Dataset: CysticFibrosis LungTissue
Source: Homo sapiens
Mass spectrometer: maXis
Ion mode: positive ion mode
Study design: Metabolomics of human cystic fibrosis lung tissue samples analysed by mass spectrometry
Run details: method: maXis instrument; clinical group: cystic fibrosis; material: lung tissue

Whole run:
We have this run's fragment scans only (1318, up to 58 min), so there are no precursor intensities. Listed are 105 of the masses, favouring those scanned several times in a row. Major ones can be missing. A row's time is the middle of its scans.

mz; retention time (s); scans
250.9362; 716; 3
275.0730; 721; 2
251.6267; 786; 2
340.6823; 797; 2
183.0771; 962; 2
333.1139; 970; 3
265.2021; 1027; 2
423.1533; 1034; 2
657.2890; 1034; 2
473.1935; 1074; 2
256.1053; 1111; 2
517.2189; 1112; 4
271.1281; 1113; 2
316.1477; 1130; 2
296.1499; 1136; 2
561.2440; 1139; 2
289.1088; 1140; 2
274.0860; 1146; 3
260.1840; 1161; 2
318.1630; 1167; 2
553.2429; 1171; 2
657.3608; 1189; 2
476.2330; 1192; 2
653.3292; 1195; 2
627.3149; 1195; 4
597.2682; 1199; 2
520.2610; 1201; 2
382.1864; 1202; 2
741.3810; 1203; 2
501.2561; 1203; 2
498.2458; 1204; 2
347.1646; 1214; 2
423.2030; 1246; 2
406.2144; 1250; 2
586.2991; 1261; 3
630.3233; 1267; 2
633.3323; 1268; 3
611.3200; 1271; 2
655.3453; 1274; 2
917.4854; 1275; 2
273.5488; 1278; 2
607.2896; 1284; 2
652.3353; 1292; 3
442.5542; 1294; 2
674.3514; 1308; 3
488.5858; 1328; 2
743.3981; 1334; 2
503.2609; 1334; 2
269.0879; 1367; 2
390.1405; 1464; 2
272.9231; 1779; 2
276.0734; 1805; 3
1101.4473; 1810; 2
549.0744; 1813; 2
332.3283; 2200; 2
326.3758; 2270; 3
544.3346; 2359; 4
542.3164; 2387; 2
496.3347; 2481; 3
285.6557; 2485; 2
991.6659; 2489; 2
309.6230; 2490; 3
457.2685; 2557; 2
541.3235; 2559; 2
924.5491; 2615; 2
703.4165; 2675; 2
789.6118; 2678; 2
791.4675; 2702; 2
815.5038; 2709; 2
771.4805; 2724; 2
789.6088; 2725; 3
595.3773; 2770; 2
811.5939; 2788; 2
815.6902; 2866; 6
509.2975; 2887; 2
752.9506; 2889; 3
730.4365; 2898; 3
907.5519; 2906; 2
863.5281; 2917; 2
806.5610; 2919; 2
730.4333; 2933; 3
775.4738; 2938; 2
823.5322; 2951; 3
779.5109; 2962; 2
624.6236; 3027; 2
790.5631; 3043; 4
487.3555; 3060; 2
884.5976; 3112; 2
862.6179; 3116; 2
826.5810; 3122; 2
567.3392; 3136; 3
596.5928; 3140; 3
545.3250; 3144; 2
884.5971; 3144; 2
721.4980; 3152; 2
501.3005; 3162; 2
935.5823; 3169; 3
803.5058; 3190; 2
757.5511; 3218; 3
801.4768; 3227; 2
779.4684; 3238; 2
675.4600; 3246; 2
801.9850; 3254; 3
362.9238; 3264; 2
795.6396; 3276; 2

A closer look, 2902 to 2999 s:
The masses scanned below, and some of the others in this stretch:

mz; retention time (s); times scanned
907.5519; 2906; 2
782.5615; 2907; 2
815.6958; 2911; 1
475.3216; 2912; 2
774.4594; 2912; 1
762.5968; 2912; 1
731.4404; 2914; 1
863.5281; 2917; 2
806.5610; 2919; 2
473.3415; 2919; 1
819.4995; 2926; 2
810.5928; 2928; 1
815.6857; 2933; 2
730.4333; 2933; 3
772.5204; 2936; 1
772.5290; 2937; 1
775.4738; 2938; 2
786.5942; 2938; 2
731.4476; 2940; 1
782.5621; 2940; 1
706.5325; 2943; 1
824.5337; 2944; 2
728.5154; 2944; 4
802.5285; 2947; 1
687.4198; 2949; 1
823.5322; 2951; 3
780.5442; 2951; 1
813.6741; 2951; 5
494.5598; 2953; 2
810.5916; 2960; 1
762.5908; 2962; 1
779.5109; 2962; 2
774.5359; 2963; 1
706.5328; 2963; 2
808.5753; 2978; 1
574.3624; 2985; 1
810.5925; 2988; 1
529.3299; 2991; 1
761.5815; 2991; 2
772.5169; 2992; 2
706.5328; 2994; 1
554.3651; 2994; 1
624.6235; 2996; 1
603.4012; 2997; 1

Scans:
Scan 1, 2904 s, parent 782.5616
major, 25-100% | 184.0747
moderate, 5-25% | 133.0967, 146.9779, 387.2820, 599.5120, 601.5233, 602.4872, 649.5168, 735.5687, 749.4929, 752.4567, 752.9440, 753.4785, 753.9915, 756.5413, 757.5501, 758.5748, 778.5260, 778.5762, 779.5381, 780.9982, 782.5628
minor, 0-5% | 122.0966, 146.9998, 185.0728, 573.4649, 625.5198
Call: Ion formula probably C42H82NNaO8P+.
Peak assignments:
- 782.5628 = precursor
- 122.0966 = C8H12N+

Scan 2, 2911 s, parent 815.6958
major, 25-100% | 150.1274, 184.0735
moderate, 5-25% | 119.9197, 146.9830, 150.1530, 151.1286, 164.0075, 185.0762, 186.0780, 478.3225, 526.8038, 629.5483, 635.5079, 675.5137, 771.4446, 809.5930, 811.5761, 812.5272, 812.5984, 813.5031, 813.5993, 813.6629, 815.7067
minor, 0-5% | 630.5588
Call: C47H96N2O6P+; most likely C47H95N2O6P as [M+H]+. No structure assigned.
Peak assignments:
- 815.7067 = precursor
- 635.5079 = C34H72N2O6P+ loss of C13H24
- 630.5588 = C37H77NO4P+ loss of C10H19NO2
- 184.0735 = C5H15NO4P+
- 150.1274 = C10H16N+
- 146.9830 = C4H4O4P+

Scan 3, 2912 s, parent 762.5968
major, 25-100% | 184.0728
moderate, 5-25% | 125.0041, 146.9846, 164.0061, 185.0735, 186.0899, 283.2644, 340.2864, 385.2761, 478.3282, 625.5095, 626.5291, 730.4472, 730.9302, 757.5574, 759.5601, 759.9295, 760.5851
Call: Probably PC 34:0, C42H84NO8P, as [M+H]+.
Peak assignments:
- 478.3282 = C24H49NO6P+
- 340.2864 = C20H38NO3+
- 283.2644 = C18H35O2+
- 184.0728 = C5H15NO4P+
- 146.9846 = C4H4O4P+

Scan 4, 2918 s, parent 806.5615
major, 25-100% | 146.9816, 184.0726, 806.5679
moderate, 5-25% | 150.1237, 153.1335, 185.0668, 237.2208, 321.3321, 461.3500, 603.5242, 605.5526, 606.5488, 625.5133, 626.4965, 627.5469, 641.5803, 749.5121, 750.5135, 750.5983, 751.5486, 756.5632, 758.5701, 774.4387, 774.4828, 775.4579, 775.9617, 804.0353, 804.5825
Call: Ion formula probably C46H81NO8P+.
Peak assignments:
- 806.5679 = precursor
- 750.5135 = C42H73NO8P+ loss of C4H8
- 749.5121 = C43H74O8P+ loss of C3H7N
- 606.5488 = C38H72NO4+
- 605.5526 = C39H73O4+
- 237.2208 = C16H29O+
- 184.0726 = C5H15NO4P+

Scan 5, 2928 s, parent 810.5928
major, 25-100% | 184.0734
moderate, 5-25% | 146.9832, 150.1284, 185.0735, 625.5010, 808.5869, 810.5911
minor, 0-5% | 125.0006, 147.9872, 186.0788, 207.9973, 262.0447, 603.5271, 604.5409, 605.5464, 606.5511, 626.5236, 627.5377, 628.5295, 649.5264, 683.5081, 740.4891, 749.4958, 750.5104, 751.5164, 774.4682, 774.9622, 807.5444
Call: Tentatively the lipid PC 38:4 (C46H84NO8P, [M+H]+). This scan alone may not settle the call.
Peak assignments:
- 184.0734 = C5H15NO4P+
- 150.1284 = C10H16N+
- 146.9832 = C4H4O4P+
- 125.0006 = C2H6O4P+

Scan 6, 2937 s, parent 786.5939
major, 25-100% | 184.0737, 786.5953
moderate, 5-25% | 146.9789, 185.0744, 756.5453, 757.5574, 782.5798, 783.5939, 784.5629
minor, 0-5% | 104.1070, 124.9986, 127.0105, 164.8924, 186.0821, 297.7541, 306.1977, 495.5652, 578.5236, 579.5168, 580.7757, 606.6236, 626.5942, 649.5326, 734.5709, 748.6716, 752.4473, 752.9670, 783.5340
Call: Ion formula probably C44H85NO8P+. Likely class: Glycerophospholipids.
Peak assignments:
- 786.5953 = precursor
- 734.5709 = C40H81NO8P+ loss of C4H4
- 649.5326 = C40H74O4P+ loss of C4H11NO4
- 124.9986 = C2H6O4P+

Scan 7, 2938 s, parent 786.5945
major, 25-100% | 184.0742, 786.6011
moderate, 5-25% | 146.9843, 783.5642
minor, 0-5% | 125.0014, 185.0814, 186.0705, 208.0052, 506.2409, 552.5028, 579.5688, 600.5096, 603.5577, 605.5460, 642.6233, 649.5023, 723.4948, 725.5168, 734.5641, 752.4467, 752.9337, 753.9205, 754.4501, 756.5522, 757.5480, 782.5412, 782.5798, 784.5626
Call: Ion formula probably C44H85NO8P+.
Peak assignments:
- 786.6011 = precursor
- 600.5096 = C35H71NO4P+ loss of C9H14O4
- 185.0814 = C9H13O4+
- 146.9843 = C4H4O4P+

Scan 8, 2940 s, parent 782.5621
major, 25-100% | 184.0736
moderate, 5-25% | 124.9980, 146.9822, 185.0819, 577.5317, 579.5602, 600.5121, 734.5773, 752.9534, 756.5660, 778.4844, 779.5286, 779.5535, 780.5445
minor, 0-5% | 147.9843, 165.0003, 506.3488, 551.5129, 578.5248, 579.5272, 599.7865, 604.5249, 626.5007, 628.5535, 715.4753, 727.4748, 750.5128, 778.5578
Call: Tentatively the lipid PC 36:4 (C44H80NO8P, [M+H]+).
Peak assignments:
- 185.0819 = C9H13O4+
- 184.0736 = C5H15NO4P+

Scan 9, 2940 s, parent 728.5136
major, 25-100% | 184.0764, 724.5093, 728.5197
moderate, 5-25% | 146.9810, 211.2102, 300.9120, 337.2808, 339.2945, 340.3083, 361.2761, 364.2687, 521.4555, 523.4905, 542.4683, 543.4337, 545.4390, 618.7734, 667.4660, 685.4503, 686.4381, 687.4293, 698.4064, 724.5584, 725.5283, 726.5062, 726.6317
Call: Ion formula probably C38H76NNaO8P+. Another ion of the same compound would help confirm this.

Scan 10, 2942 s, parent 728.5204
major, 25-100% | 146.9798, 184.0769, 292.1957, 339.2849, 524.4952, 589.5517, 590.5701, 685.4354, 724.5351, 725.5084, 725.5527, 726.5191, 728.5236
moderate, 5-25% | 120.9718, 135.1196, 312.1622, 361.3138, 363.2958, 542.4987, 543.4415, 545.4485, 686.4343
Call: Ion formula C38H76NNaO8P+; adduct and structure open. Likely class: Glycerophospholipids. Another ion of the same compound would help confirm this.
Peak assignments:
- 728.5236 = precursor
- 361.3138 = C24H41O2+
- 184.0769 = C12H10NO+

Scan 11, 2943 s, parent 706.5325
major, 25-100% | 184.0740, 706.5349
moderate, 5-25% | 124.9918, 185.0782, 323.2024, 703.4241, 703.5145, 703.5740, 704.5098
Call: Probably PC 30:0, C38H76NO8P, as [M+H]+.

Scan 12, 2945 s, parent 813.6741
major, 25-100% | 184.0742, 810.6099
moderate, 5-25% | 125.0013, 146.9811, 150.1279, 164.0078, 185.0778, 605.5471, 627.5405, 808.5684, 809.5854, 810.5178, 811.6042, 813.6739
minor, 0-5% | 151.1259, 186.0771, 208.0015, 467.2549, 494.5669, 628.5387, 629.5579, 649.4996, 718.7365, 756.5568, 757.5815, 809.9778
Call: C47H94N2O6P+; most likely C47H93N2O6P as [M+H]+. No structure assigned. Likely class: Sphingolipids.
Peak assignments:
- 150.1279 = C10H16N+
- 125.0013 = C2H6O4P+

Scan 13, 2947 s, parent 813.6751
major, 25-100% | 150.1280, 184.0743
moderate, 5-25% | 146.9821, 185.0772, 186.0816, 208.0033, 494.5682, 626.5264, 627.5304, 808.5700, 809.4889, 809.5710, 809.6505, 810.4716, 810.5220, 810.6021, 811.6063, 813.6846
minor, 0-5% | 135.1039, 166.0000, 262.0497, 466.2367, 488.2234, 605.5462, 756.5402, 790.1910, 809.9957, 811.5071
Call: C47H94N2O6P+; most likely C47H93N2O6P as [M+H]+. No structure assigned. Likely class: Sphingolipids. This scan alone may not settle the call.
Peak assignments:
- 813.6846 = precursor
- 626.5264 = C37H73NO4P+ loss of C10H21NO2
- 494.5682 = C34H72N+
- 150.1280 = C10H16N+

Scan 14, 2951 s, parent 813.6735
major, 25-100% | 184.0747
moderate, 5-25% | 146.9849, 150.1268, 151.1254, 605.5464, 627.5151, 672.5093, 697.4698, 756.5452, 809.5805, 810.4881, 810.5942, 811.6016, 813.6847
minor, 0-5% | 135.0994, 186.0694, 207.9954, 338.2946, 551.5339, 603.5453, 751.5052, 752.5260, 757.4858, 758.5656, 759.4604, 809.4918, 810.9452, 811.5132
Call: Tentatively the lipid SM 42:2;O2 (C47H93N2O6P, [M+H]+).
Peak assignments:
- 813.6847 = precursor
- 627.5151 = C37H72O5P+ loss of C10H22N2O
- 150.1268 = C10H16N+
- 146.9849 = C4H4O4P+

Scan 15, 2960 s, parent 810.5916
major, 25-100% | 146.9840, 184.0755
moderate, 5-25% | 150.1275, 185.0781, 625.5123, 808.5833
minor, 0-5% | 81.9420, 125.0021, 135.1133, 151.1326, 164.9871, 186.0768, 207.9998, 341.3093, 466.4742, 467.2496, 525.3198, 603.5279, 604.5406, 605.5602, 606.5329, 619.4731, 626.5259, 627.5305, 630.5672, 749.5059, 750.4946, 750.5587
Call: C46H85NO8P+; most likely C46H84NO8P as [M+H]+. No structure assigned. Likely class: Glycerophospholipids.
Peak assignments:
- 625.5123 = C34H74O7P+ loss of C12H11NO
- 150.1275 = C10H16N+
- 146.9840 = C4H4O4P+

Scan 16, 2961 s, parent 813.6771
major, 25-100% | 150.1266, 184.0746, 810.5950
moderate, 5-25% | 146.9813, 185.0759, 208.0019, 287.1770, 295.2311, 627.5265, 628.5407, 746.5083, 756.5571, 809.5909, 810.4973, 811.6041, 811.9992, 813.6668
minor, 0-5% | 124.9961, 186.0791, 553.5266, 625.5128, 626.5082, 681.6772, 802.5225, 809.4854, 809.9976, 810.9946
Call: C47H94N2O6P+; most likely C47H93N2O6P as [M+H]+. No structure assigned.
Peak assignments:
- 628.5407 = C37H75NO4P+ loss of C10H19NO2
- 150.1266 = C10H16N+

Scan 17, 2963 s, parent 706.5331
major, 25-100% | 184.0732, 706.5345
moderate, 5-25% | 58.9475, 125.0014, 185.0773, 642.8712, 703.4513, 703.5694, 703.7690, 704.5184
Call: Probably PC 30:0, C38H76NO8P, as [M+H]+. This scan alone may not settle the call.
Peak assignments:
- 706.5345 = precursor
- 184.0732 = C5H15NO4P+
- 125.0014 = C2H6O4P+

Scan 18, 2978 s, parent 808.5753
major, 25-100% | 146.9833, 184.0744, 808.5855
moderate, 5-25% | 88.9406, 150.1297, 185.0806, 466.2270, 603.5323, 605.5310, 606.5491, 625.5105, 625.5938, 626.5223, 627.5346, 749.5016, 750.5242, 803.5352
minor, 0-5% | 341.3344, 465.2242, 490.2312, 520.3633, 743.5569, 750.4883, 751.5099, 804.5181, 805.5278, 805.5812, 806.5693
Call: Ion formula probably C45H80N2O8P+.

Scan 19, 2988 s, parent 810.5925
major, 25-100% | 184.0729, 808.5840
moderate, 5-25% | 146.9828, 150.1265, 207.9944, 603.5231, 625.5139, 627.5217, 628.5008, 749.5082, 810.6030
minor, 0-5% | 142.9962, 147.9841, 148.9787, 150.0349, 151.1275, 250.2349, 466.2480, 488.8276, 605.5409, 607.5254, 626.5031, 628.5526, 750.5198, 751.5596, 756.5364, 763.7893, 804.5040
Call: Probably PC 38:4, C46H84NO8P, as [M+H]+.
Peak assignments:
- 810.6030 = precursor
- 184.0729 = C5H15NO4P+
- 150.1265 = C10H16N+
- 146.9828 = C4H4O4P+

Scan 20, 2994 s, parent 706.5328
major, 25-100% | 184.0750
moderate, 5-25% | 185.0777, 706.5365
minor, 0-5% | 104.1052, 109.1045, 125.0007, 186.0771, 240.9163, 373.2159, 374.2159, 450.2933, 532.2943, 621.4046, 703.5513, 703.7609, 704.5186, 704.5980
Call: C38H77NO8P+; most likely C38H76NO8P as [M+H]+. No structure assigned. Likely class: Glycerophospholipids.

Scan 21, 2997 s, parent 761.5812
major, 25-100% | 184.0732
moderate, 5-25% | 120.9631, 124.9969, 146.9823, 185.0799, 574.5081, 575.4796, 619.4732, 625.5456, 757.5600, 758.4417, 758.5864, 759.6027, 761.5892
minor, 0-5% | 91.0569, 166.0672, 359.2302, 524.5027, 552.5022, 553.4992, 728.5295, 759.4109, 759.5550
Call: Ion formula probably C41H82N2O8P+.
Peak assignments:
- 761.5892 = precursor
- 619.4732 = C34H68O7P+ loss of C7H14N2O
- 575.4796 = C33H68O5P+ loss of C8H14N2O3
- 524.5027 = C33H66NO3+
- 185.0799 = C9H13O4+
- 184.0732 = C5H15NO4P+
- 124.9969 = C4HN2O3+

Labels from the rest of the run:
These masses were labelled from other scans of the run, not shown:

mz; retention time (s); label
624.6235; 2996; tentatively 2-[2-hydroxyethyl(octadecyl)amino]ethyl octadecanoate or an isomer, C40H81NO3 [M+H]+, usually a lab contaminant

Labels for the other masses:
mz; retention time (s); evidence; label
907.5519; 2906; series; probably an ethoxylated polymer, one of a series with steps of C2H4O
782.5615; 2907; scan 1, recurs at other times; tentatively C42H82NNaO8P+ (perhaps background, or a peak's tail)
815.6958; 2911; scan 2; probably C47H95N2O6P [M+H]+
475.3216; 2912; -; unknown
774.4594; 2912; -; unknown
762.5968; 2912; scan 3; likely PC 34:0, C42H84NO8P [M+H]+
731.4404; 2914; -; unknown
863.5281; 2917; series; probably an ethoxylated polymer, one of a series with steps of C2H4O
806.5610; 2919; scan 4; tentatively C46H81NO8P+
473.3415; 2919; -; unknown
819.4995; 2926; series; probably an ethoxylated polymer, one of a series with steps of C2H4O
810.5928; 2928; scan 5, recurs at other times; tentatively PC 38:4, C46H84NO8P [M+H]+ (perhaps background, or a peak's tail)
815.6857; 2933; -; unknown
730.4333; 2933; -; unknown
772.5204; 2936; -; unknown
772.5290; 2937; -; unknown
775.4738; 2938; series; probably an ethoxylated polymer, one of a series with steps of C2H4O
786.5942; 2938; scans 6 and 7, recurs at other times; tentatively C44H85NO8P+ (perhaps background, or a peak's tail)
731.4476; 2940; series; probably an ethoxylated polymer, one of a series with steps of C2H4O
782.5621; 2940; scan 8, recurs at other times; tentatively PC 36:4, C44H80NO8P [M+H]+ (perhaps background, or a peak's tail)
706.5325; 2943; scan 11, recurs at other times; likely PC 30:0, C38H76NO8P [M+H]+ (perhaps background, or a peak's tail)
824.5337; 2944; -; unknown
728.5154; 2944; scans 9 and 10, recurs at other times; tentatively C38H76NNaO8P+ (perhaps background, or a peak's tail)
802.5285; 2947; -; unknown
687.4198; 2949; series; probably an ethoxylated polymer, one of a series with steps of C2H4O
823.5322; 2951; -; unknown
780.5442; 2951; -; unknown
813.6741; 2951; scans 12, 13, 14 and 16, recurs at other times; tentatively SM 42:2;O2, C47H93N2O6P [M+H]+ (perhaps background, or a peak's tail)
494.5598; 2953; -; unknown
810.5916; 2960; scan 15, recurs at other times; probably C46H84NO8P [M+H]+ (perhaps background, or a peak's tail)
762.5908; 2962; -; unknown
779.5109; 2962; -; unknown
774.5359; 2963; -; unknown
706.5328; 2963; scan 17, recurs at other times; likely PC 30:0, C38H76NO8P [M+H]+ (perhaps background, or a peak's tail)
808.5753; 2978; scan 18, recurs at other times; perhaps an isotope peak of C45H80N2O8P+ (perhaps background, or a peak's tail)
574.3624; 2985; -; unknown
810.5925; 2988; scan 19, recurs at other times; likely PC 38:4, C46H84NO8P [M+H]+ (perhaps background, or a peak's tail)
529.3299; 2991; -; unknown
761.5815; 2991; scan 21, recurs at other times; tentatively C41H82N2O8P+ (perhaps background, or a peak's tail)
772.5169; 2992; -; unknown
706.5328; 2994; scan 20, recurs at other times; probably C38H76NO8P [M+H]+ (perhaps background, or a peak's tail)
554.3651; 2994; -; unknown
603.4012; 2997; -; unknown